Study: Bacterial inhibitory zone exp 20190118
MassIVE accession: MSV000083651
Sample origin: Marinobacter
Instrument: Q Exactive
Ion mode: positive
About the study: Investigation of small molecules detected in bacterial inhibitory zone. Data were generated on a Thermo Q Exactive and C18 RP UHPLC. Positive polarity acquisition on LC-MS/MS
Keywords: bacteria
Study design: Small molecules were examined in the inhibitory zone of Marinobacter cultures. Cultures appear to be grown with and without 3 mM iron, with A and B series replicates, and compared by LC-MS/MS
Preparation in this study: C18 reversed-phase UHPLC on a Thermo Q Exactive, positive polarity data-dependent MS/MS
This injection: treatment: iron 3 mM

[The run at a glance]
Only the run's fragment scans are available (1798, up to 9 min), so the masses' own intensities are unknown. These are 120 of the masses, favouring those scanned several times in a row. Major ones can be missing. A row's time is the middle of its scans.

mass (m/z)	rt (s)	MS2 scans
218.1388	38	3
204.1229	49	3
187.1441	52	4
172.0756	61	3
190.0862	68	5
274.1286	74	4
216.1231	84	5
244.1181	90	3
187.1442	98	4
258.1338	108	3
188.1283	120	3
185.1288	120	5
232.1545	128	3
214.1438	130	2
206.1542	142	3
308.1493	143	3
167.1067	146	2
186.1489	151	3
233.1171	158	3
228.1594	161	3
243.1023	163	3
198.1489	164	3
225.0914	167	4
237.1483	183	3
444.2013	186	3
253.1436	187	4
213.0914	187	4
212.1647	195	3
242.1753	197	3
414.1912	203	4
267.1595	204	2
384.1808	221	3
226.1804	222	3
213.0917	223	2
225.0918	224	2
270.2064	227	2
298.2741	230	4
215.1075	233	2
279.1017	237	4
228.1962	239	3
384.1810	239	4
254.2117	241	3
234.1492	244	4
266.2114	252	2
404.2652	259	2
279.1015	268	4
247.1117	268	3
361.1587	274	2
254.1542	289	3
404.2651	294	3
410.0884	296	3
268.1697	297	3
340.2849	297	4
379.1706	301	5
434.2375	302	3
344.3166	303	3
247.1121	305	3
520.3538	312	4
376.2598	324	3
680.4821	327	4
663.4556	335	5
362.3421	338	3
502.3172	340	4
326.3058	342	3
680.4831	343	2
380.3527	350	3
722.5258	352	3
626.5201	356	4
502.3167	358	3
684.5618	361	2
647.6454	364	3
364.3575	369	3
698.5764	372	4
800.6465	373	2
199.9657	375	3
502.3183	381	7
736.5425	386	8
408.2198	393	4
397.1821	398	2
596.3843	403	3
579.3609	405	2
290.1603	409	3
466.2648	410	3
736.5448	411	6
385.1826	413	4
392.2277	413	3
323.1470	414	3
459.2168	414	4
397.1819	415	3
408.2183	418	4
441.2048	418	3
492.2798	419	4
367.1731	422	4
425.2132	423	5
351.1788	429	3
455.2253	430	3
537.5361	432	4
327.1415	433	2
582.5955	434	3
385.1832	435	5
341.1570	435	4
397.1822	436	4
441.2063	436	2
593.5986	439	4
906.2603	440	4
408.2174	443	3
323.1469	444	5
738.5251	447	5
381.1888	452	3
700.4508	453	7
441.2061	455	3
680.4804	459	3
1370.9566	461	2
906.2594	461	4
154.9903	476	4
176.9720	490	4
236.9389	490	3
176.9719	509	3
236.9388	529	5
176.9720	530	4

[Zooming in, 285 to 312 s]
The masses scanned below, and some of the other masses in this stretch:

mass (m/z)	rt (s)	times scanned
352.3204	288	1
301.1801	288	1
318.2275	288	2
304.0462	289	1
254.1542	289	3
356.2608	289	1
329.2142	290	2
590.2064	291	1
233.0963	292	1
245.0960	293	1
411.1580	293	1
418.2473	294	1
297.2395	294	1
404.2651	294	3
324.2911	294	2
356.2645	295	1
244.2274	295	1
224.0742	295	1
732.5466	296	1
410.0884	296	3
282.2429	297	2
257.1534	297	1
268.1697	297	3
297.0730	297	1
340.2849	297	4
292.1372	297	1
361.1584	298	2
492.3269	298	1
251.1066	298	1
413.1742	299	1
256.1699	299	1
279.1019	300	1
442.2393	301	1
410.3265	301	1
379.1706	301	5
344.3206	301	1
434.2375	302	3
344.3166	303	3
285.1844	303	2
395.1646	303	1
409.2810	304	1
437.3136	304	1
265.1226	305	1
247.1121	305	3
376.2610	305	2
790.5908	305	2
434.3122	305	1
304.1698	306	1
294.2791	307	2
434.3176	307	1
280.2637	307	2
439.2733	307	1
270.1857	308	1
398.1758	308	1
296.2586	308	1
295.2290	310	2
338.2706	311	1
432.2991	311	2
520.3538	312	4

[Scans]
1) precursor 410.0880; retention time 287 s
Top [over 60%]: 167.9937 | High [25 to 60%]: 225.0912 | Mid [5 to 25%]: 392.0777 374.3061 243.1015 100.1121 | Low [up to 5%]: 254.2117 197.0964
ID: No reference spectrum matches. Tentative formulas, best first: C21H16NO8+, score 0.86. If C21H16NO8+: fragments: 392.0777 C21H14NO7+, 225.0912 C15H13O2+. Neutral losses: H2O to 392.0777.

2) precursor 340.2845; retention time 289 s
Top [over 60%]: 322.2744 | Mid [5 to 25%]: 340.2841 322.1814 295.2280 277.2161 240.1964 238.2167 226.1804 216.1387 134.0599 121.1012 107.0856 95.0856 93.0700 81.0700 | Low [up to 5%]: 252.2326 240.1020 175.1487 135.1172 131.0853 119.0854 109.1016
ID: Ion formula C20H38NO3+; adduct and structure open.
Peaks: 81.0700 C6H9+ | 93.0700 C7H9+ | 95.0856 C7H11+ | 107.0856 C8H11+ | 109.1016 C8H13+ | 119.0854 C9H11+ | 121.1012 C9H13+ | 131.0853 C10H11+ | 134.0599 C8H8NO+ | 135.1172 C10H15+ | 175.1487 C13H19+ | 226.1804 C13H24NO2+ | 238.2167 C15H28NO+ | 240.1964 C14H26NO2+ | 252.2326 C16H30NO+ (C4H8O2 lost) | 277.2161 C18H29O2+ | 295.2280 C18H31O3+ (C2H7N lost) | 322.2744 C20H36NO2+ (H2O lost) | 340.2841 C20H38NO3+ precursor

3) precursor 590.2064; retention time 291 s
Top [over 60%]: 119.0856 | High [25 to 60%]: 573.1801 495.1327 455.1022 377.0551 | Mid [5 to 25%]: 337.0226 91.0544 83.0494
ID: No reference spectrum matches. Tentative formulas, best first: C26H40NO10S2+, score 0.09. Neutral losses: NH3 to 573.1801. Low-mass fragments fit 119.0856 C9H11+, 91.0544 C7H7+, 83.0494 C5H7O+.

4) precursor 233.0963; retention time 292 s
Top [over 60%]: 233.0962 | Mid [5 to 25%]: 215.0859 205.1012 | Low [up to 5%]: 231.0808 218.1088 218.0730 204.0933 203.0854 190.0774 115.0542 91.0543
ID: Ion formula C17H13O+; adduct and structure open.
Peaks: 91.0543 C7H7+ | 115.0542 C9H7+ | 190.0774 C15H10+• | 203.0854 C16H11+ (CH2O lost) | 205.1012 C16H13+ (CO lost) | 215.0859 C17H11+ (H2O lost) | 218.0730 C16H10O+• | 233.0962 C17H13O+ precursor

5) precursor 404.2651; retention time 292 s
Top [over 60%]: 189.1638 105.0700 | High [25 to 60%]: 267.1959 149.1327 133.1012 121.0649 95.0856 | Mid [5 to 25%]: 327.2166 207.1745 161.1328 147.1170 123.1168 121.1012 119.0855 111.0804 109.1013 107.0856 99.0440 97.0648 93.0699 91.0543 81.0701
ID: Likely formula C20H34O7 ([M+NH4]+, ion C20H38NO7+).
Peaks: 81.0701 C6H9+ | 91.0543 C7H7+ | 93.0699 C7H9+ | 95.0856 C7H11+ | 97.0648 C6H9O+ | 99.0440 C5H7O2+ | 105.0700 C8H9+ | 107.0856 C8H11+ | 109.1013 C8H13+ | 111.0804 C7H11O+ | 119.0855 C9H11+ | 121.0649 C8H9O+ | 121.1012 C9H13+ | 123.1168 C9H15+ | 133.1012 C10H13+ | 147.1170 C11H15+ | 149.1327 C11H17+ | 161.1328 C12H17+ | 189.1638 C14H21+ | 207.1745 C14H23O+ | 267.1959 C16H27O3+ | 327.2166 C18H31O5+ (C2H7NO2 lost)

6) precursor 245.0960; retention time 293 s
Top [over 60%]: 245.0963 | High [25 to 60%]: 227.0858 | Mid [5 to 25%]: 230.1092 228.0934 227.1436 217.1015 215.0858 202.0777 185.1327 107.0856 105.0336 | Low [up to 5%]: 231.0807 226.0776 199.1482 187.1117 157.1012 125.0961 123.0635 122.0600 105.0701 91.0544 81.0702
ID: Ion formula C18H13O+; adduct and structure open.
Peaks: 91.0544 C7H7+ | 105.0336 C7H5O+ | 202.0777 C16H10+• | 215.0858 C17H11+ (CH2O lost) | 217.1015 C17H13+ (CO lost) | 226.0776 C18H10+• | 227.0858 C18H11+ (H2O lost) | 228.0934 C18H12+• | 231.0807 C17H11O+ (CH2 lost) | 245.0963 C18H13O+ precursor

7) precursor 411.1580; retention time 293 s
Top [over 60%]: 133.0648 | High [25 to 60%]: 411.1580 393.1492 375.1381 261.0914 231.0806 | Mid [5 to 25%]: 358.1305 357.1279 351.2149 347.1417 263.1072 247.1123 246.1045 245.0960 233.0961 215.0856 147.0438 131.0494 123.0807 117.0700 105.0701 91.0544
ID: Likely formula C27H22O4 ([M+H]+, ion C27H23O4+).
Peaks: 91.0544 C7H7+ | 105.0701 C8H9+ | 117.0700 C9H9+ | 131.0494 C9H7O+ | 133.0648 C9H9O+ | 147.0438 C9H7O2+ | 215.0856 C17H11+ | 231.0806 C17H11O+ | 233.0961 C17H13O+ | 245.0960 C18H13O+ | 246.1045 C18H14O+• | 247.1123 C18H15O+ | 261.0914 C18H13O2+ | 263.1072 C18H15O2+ | 347.1417 C26H19O+ (CH2O2 + H2O lost) | 357.1279 C27H17O+ (3 H2O lost) | 375.1381 C27H19O2+ (2 H2O lost) | 393.1492 C27H21O3+ (H2O lost) | 411.1580 C27H23O4+ precursor

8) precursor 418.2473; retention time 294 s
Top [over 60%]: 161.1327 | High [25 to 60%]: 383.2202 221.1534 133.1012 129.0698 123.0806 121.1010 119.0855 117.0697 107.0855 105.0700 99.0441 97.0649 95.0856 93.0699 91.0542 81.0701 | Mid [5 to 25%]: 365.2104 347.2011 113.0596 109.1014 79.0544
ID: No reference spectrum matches. No formula scored well. Low-mass fragments fit 161.1327 C12H17+, 133.1012 C10H13+, 129.0698 C10H9+, 121.1010 C9H13+, 119.0855 C9H11+, 117.0697 C9H9+, 109.1014 C8H13+, 107.0855 C8H11+, 105.0700 C8H9+, 97.0649 C6H9O+, 95.0856 C7H11+, 93.0699 C7H9+, 91.0542 C7H7+, 81.0701 C6H9+, 79.0544 C6H7+.

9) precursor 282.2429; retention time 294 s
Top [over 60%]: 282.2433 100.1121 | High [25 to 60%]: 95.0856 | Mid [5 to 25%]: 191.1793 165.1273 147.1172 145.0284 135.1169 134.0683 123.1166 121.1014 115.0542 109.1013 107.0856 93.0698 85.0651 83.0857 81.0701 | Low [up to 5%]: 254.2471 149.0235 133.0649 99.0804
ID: Ion formula C17H32NO2+; adduct and structure open.
Peaks: 81.0701 C6H9+ | 83.0857 C6H11+ | 85.0651 C5H9O+ | 93.0698 C7H9+ | 95.0856 C7H11+ | 99.0804 C6H11O+ | 100.1121 C6H14N+ | 107.0856 C8H11+ | 109.1013 C8H13+ | 115.0542 C9H7+ | 121.1014 C9H13+ | 123.1166 C9H15+ | 133.0649 C9H9O+ | 135.1169 C10H15+ | 147.1172 C11H15+ | 165.1273 C11H17O+ | 191.1793 C14H23+ (C3H9NO2 lost) | 254.2471 C16H32NO+ (CO lost) | 282.2433 C17H32NO2+ precursor

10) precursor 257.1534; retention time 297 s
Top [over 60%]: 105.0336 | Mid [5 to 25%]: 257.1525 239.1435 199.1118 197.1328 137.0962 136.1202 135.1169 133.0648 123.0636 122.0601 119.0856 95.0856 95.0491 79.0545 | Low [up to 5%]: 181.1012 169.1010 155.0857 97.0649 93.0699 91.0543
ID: Ion formula C17H21O2+; adduct and structure open.
Peaks: 79.0545 C6H7+ | 91.0543 C7H7+ | 93.0699 C7H9+ | 95.0491 C6H7O+ | 95.0856 C7H11+ | 97.0649 C6H9O+ | 105.0336 C7H5O+ | 119.0856 C9H11+ | 133.0648 C9H9O+ | 135.1169 C10H15+ | 137.0962 C9H13O+ | 155.0857 C12H11+ | 169.1010 C13H13+ (C4H8O2 lost) | 181.1012 C14H13+ (C3H8O2 lost) | 197.1328 C15H17+ (C2H4O2 lost) | 199.1118 C14H15O+ (C3H6O lost) | 239.1435 C17H19O+ (H2O lost) | 257.1525 C17H21O2+ precursor

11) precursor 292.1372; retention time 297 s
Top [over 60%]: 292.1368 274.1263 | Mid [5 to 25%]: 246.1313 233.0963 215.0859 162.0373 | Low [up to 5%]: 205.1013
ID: Likely formula C16H21NO2S ([M+H]+, ion C16H22NO2S+).
Candidates for C16H21NO2S [M+H]+, with the chance of each: O=C(O)CCCCCCCCc1nc2ccccc2s1 (in silico) (0.22) | other (0.78)
Peaks: 162.0373 C9H8NS+ | 205.1013 C16H13+ | 246.1313 C15H20NS+ (CH2O2 lost) | 274.1263 C16H20NOS+ (H2O lost) | 292.1368 C16H22NO2S+ precursor

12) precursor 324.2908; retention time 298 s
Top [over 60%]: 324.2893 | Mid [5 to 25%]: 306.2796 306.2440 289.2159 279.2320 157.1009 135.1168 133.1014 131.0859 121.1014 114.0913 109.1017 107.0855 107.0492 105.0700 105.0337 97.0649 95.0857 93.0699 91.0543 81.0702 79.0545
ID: Ion formula probably C20H38NO2+.
Peaks: 79.0545 C6H7+ | 81.0702 C6H9+ | 91.0543 C7H7+ | 93.0699 C7H9+ | 95.0857 C7H11+ | 97.0649 C6H9O+ | 105.0337 C7H5O+ | 105.0700 C8H9+ | 107.0492 C7H7O+ | 107.0855 C8H11+ | 109.1017 C8H13+ | 114.0913 C6H12NO+ | 121.1014 C9H13+ | 131.0859 C10H11+ | 133.1014 C10H13+ | 135.1168 C10H15+ | 157.1009 C12H13+ | 279.2320 C18H31O2+ (C2H7N lost) | 306.2796 C20H36NO+ (H2O lost) | 324.2893 C20H38NO2+ precursor

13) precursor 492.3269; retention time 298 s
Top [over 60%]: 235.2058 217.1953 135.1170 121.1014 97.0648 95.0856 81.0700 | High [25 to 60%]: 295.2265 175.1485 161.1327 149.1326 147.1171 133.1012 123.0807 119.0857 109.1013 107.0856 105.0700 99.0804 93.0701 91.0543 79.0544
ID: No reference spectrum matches. No formula scored well. Low-mass fragments fit 161.1327 C12H17+, 149.1326 C11H17+, 147.1171 C11H15+, 135.1170 C10H15+, 133.1012 C10H13+, 121.1014 C9H13+, 119.0857 C9H11+, 109.1013 C8H13+, 107.0856 C8H11+, 105.0700 C8H9+, 95.0856 C7H11+, 93.0701 C7H9+, 91.0543 C7H7+, 81.0700 C6H9+, 79.0544 C6H7+.

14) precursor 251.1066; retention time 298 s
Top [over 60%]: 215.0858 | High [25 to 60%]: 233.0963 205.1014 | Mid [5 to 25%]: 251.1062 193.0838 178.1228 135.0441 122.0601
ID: Ion formula C17H15O2+; adduct and structure open.
Peaks: 135.0441 C8H7O2+ | 205.1014 C16H13+ (CH2O2 lost) | 215.0858 C17H11+ (2 H2O lost) | 233.0963 C17H13O+ (H2O lost) | 251.1062 C17H15O2+ precursor

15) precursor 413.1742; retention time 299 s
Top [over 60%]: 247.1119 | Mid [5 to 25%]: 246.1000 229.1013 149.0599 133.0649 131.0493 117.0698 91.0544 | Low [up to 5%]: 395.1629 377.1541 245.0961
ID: Likely formula C27H24O4 ([M+H]+, ion C27H25O4+).
Peaks: 91.0544 C7H7+ | 117.0698 C9H9+ | 131.0493 C9H7O+ | 133.0649 C9H9O+ | 149.0599 C9H9O2+ | 229.1013 C18H13+ | 245.0961 C18H13O+ | 247.1119 C18H15O+ | 377.1541 C27H21O2+ (2 H2O lost) | 395.1629 C27H23O3+ (H2O lost)

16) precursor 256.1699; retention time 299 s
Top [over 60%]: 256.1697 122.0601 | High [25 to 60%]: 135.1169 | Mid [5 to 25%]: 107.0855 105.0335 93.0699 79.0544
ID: Ion formula C17H22NO+; adduct and structure open. Class: Benzene and substituted derivatives.
Peaks: 79.0544 C6H7+ | 93.0699 C7H9+ | 105.0335 C7H5O+ | 107.0855 C8H11+ | 122.0601 C7H8NO+ | 135.1169 C10H15+ | 256.1697 C17H22NO+ precursor

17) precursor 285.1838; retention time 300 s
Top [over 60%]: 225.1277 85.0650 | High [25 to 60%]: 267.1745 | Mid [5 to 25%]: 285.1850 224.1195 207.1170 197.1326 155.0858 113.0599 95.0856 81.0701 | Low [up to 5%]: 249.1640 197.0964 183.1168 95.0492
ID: Ion formula C19H25O2+; adduct and structure open.
Peaks: 81.0701 C6H9+ | 85.0650 C5H9O+ | 95.0492 C6H7O+ | 95.0856 C7H11+ | 113.0599 C6H9O2+ | 155.0858 C12H11+ | 183.1168 C14H15+ | 197.0964 C14H13O+ (C5H12O lost) | 197.1326 C15H17+ (C4H8O2 lost) | 207.1170 C16H15+ | 225.1277 C16H17O+ (C3H8O lost) | 249.1640 C19H21+ (2 H2O lost) | 267.1745 C19H23O+ (H2O lost) | 285.1850 C19H25O2+ precursor

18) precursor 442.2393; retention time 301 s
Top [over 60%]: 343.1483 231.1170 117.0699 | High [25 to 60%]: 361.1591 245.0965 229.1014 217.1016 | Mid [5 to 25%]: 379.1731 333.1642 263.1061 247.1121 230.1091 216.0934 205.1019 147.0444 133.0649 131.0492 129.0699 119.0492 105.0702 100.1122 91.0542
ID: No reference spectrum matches. Tentative formulas, best first: C29H32NO3+, score 0.22. Low-mass fragments fit 129.0699 C10H9+, 117.0699 C9H9+, 105.0702 C8H9+, 100.1122 C6H14N+, 91.0542 C7H7+.

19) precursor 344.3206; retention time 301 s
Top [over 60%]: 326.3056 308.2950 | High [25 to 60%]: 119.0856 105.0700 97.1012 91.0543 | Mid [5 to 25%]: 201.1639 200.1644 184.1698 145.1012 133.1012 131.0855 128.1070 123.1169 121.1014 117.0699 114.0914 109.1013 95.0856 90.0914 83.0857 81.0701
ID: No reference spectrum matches. No formula scored well. Low-mass fragments fit 133.1012 C10H13+, 131.0855 C10H11+, 123.1169 C9H15+, 121.1014 C9H13+, 119.0856 C9H11+, 117.0699 C9H9+, 114.0914 C6H12NO+, 109.1013 C8H13+, 105.0700 C8H9+, 97.1012 C7H13+, 95.0856 C7H11+, 91.0543 C7H7+, 90.0914 C4H12NO+, 83.0857 C6H11+, 81.0701 C6H9+.

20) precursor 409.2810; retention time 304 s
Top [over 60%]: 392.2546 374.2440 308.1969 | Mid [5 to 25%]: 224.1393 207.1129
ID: Ion formula probably C21H37N4O4+.
Peaks: 207.1129 C11H15N2O2+ | 224.1393 C11H18N3O2+ | 308.1969 C16H26N3O3+ | 374.2440 C21H32N3O3+ (H2O + NH3 lost) | 392.2546 C21H34N3O4+ (NH3 lost)

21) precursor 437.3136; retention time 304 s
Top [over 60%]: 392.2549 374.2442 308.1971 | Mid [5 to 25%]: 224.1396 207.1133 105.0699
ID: Ion formula probably C23H41N4O4+.
Peaks: 105.0699 C8H9+ | 207.1133 C11H15N2O2+ | 224.1396 C11H18N3O2+ | 308.1971 C16H26N3O3+ | 374.2442 C21H32N3O3+ | 392.2549 C21H34N3O4+ (C2H7N lost)

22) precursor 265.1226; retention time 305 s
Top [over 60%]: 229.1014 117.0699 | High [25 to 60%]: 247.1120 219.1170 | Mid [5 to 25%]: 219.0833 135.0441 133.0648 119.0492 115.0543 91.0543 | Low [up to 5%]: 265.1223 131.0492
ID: Ion formula C18H17O2+; adduct and structure open.
Peaks: 91.0543 C7H7+ | 115.0543 C9H7+ | 117.0699 C9H9+ | 119.0492 C8H7O+ | 131.0492 C9H7O+ | 133.0648 C9H9O+ | 135.0441 C8H7O2+ | 219.1170 C17H15+ (CH2O2 lost) | 229.1014 C18H13+ (2 H2O lost) | 247.1120 C18H15O+ (H2O lost) | 265.1223 C18H17O2+ precursor

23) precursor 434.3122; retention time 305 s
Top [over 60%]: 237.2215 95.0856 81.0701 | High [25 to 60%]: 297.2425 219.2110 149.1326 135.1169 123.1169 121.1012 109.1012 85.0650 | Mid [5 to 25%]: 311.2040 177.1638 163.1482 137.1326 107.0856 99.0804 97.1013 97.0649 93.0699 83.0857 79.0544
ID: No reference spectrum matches. Tentative formulas, best first: C22H44NO7+, score 0.70. If C22H44NO7+: assigned ions: 297.2425 C18H33O3+, 237.2215 C16H29O+, 219.2110 C16H27+, 177.1638 C13H21+, 163.1482 C12H19+, 149.1326 C11H17+, 137.1326 C10H17+, 135.1169 C10H15+, 123.1169 C9H15+, 121.1012 C9H13+, 109.1012 C8H13+, 107.0856 C8H11+, 99.0804 C6H11O+, 97.1013 C7H13+, 97.0649 C6H9O+, 95.0856 C7H11+, 93.0699 C7H9+, 85.0650 C5H9O+, 83.0857 C6H11+, 81.0701 C6H9+, 79.0544 C6H7+.

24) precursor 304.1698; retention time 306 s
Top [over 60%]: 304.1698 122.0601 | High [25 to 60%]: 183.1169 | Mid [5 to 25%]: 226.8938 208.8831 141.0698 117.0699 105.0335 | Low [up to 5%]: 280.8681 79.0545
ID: Likely formula C21H21NO ([M+H]+, ion C21H22NO+).
Peaks: 79.0545 C6H7+ | 105.0335 C7H5O+ | 117.0699 C9H9+ | 122.0601 C7H8NO+ | 141.0698 C11H9+ | 183.1169 C14H15+ | 304.1698 C21H22NO+ precursor

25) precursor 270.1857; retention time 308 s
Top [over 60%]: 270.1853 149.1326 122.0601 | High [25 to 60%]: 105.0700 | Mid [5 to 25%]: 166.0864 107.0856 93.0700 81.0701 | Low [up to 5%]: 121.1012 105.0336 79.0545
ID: Likely formula C18H23NO ([M+H]+, ion C18H24NO+). Class: Benzene and substituted derivatives.
Peaks: 79.0545 C6H7+ | 81.0701 C6H9+ | 93.0700 C7H9+ | 105.0336 C7H5O+ | 105.0700 C8H9+ | 107.0856 C8H11+ | 121.1012 C9H13+ | 122.0601 C7H8NO+ | 149.1326 C11H17+ | 270.1853 C18H24NO+ precursor

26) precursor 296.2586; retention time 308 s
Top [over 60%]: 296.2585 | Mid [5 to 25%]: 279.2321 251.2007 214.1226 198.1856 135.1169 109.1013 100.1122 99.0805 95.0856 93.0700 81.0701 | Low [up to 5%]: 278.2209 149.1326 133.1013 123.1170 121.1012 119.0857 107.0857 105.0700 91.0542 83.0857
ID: Ion formula C18H34NO2+; adduct and structure open.
Peaks: 81.0701 C6H9+ | 83.0857 C6H11+ | 91.0542 C7H7+ | 93.0700 C7H9+ | 95.0856 C7H11+ | 99.0805 C6H11O+ | 105.0700 C8H9+ | 107.0857 C8H11+ | 109.1013 C8H13+ | 119.0857 C9H11+ | 121.1012 C9H13+ | 123.1170 C9H15+ | 133.1013 C10H13+ | 135.1169 C10H15+ | 149.1326 C11H17+ | 198.1856 C12H24NO+ (C6H10O lost) | 251.2007 C16H27O2+ (C2H7N lost) | 279.2321 C18H31O2+ (NH3 lost) | 296.2585 C18H34NO2+ precursor

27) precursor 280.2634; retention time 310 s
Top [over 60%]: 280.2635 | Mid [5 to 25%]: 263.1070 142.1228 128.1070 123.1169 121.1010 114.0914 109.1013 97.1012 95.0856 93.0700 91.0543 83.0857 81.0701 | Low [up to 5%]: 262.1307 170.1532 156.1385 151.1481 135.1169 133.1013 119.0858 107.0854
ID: Tentatively the lipid FA 18:2 amide (C18H33NO, [M+H]+).
Peaks: 81.0701 C6H9+ | 83.0857 C6H11+ | 91.0543 C7H7+ | 93.0700 C7H9+ | 95.0856 C7H11+ | 97.1012 C7H13+ | 107.0854 C8H11+ | 109.1013 C8H13+ | 114.0914 C6H12NO+ | 119.0858 C9H11+ | 121.1010 C9H13+ | 123.1169 C9H15+ | 128.1070 C7H14NO+ | 133.1013 C10H13+ | 135.1169 C10H15+ | 142.1228 C8H16NO+ | 151.1481 C11H19+ | 156.1385 C9H18NO+ | 170.1532 C10H20NO+ | 280.2635 C18H34NO+ precursor

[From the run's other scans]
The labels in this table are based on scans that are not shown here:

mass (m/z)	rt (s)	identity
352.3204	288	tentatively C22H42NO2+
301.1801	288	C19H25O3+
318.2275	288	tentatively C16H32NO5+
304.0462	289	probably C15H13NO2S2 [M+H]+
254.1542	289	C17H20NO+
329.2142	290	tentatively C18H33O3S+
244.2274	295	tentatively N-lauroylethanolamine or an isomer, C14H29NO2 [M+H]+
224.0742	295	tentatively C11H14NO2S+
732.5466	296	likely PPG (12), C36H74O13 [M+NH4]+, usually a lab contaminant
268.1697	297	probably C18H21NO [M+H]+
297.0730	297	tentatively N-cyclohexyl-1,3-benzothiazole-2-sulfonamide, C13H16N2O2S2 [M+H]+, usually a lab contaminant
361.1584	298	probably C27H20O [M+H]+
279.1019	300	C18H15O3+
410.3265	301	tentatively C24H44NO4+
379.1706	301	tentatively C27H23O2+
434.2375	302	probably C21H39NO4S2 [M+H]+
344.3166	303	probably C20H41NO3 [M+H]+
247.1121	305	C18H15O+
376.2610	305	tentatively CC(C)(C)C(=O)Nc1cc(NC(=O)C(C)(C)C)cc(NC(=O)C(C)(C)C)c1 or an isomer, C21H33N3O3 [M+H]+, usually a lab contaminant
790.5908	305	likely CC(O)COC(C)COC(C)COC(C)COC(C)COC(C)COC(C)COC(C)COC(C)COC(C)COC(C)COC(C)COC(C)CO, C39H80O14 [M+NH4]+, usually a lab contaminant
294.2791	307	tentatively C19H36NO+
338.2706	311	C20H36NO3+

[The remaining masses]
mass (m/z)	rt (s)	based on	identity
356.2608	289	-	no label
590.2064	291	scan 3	no label
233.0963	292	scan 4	C17H13O+
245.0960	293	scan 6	C18H13O+
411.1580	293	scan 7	probably C27H22O4 [M+H]+
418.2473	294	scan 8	no label
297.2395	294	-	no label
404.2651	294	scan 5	probably C20H34O7 [M+NH4]+
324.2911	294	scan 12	tentatively C20H38NO2+
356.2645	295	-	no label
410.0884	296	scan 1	no label
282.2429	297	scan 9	C17H32NO2+
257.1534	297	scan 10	C17H21O2+
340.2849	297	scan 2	C20H38NO3+
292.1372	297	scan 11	probably C16H21NO2S [M+H]+
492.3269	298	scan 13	no label
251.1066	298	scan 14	C17H15O2+
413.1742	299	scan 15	probably C27H24O4 [M+H]+
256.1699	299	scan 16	C17H22NO+
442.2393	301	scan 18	no label
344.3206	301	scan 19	no label
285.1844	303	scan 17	C19H25O2+
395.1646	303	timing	probably [M+H-H2O]+ of the molecule that gives 413.1742 (C27H24O4)
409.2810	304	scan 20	tentatively C21H37N4O4+
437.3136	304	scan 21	tentatively C23H41N4O4+
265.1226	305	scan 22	C18H17O2+
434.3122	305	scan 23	no label
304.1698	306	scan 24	probably C21H21NO [M+H]+
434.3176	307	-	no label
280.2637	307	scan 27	tentatively FA 18:2 amide, C18H33NO [M+H]+
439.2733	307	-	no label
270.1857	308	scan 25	probably C18H23NO [M+H]+
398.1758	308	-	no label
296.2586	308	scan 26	C18H34NO2+
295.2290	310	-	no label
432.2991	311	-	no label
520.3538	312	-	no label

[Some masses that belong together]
- At 299 s, 2 masses probably come from one molecule, C27H24O4: 413.1742 [M+H]+ and 395.1646 [M+H-H2O]+.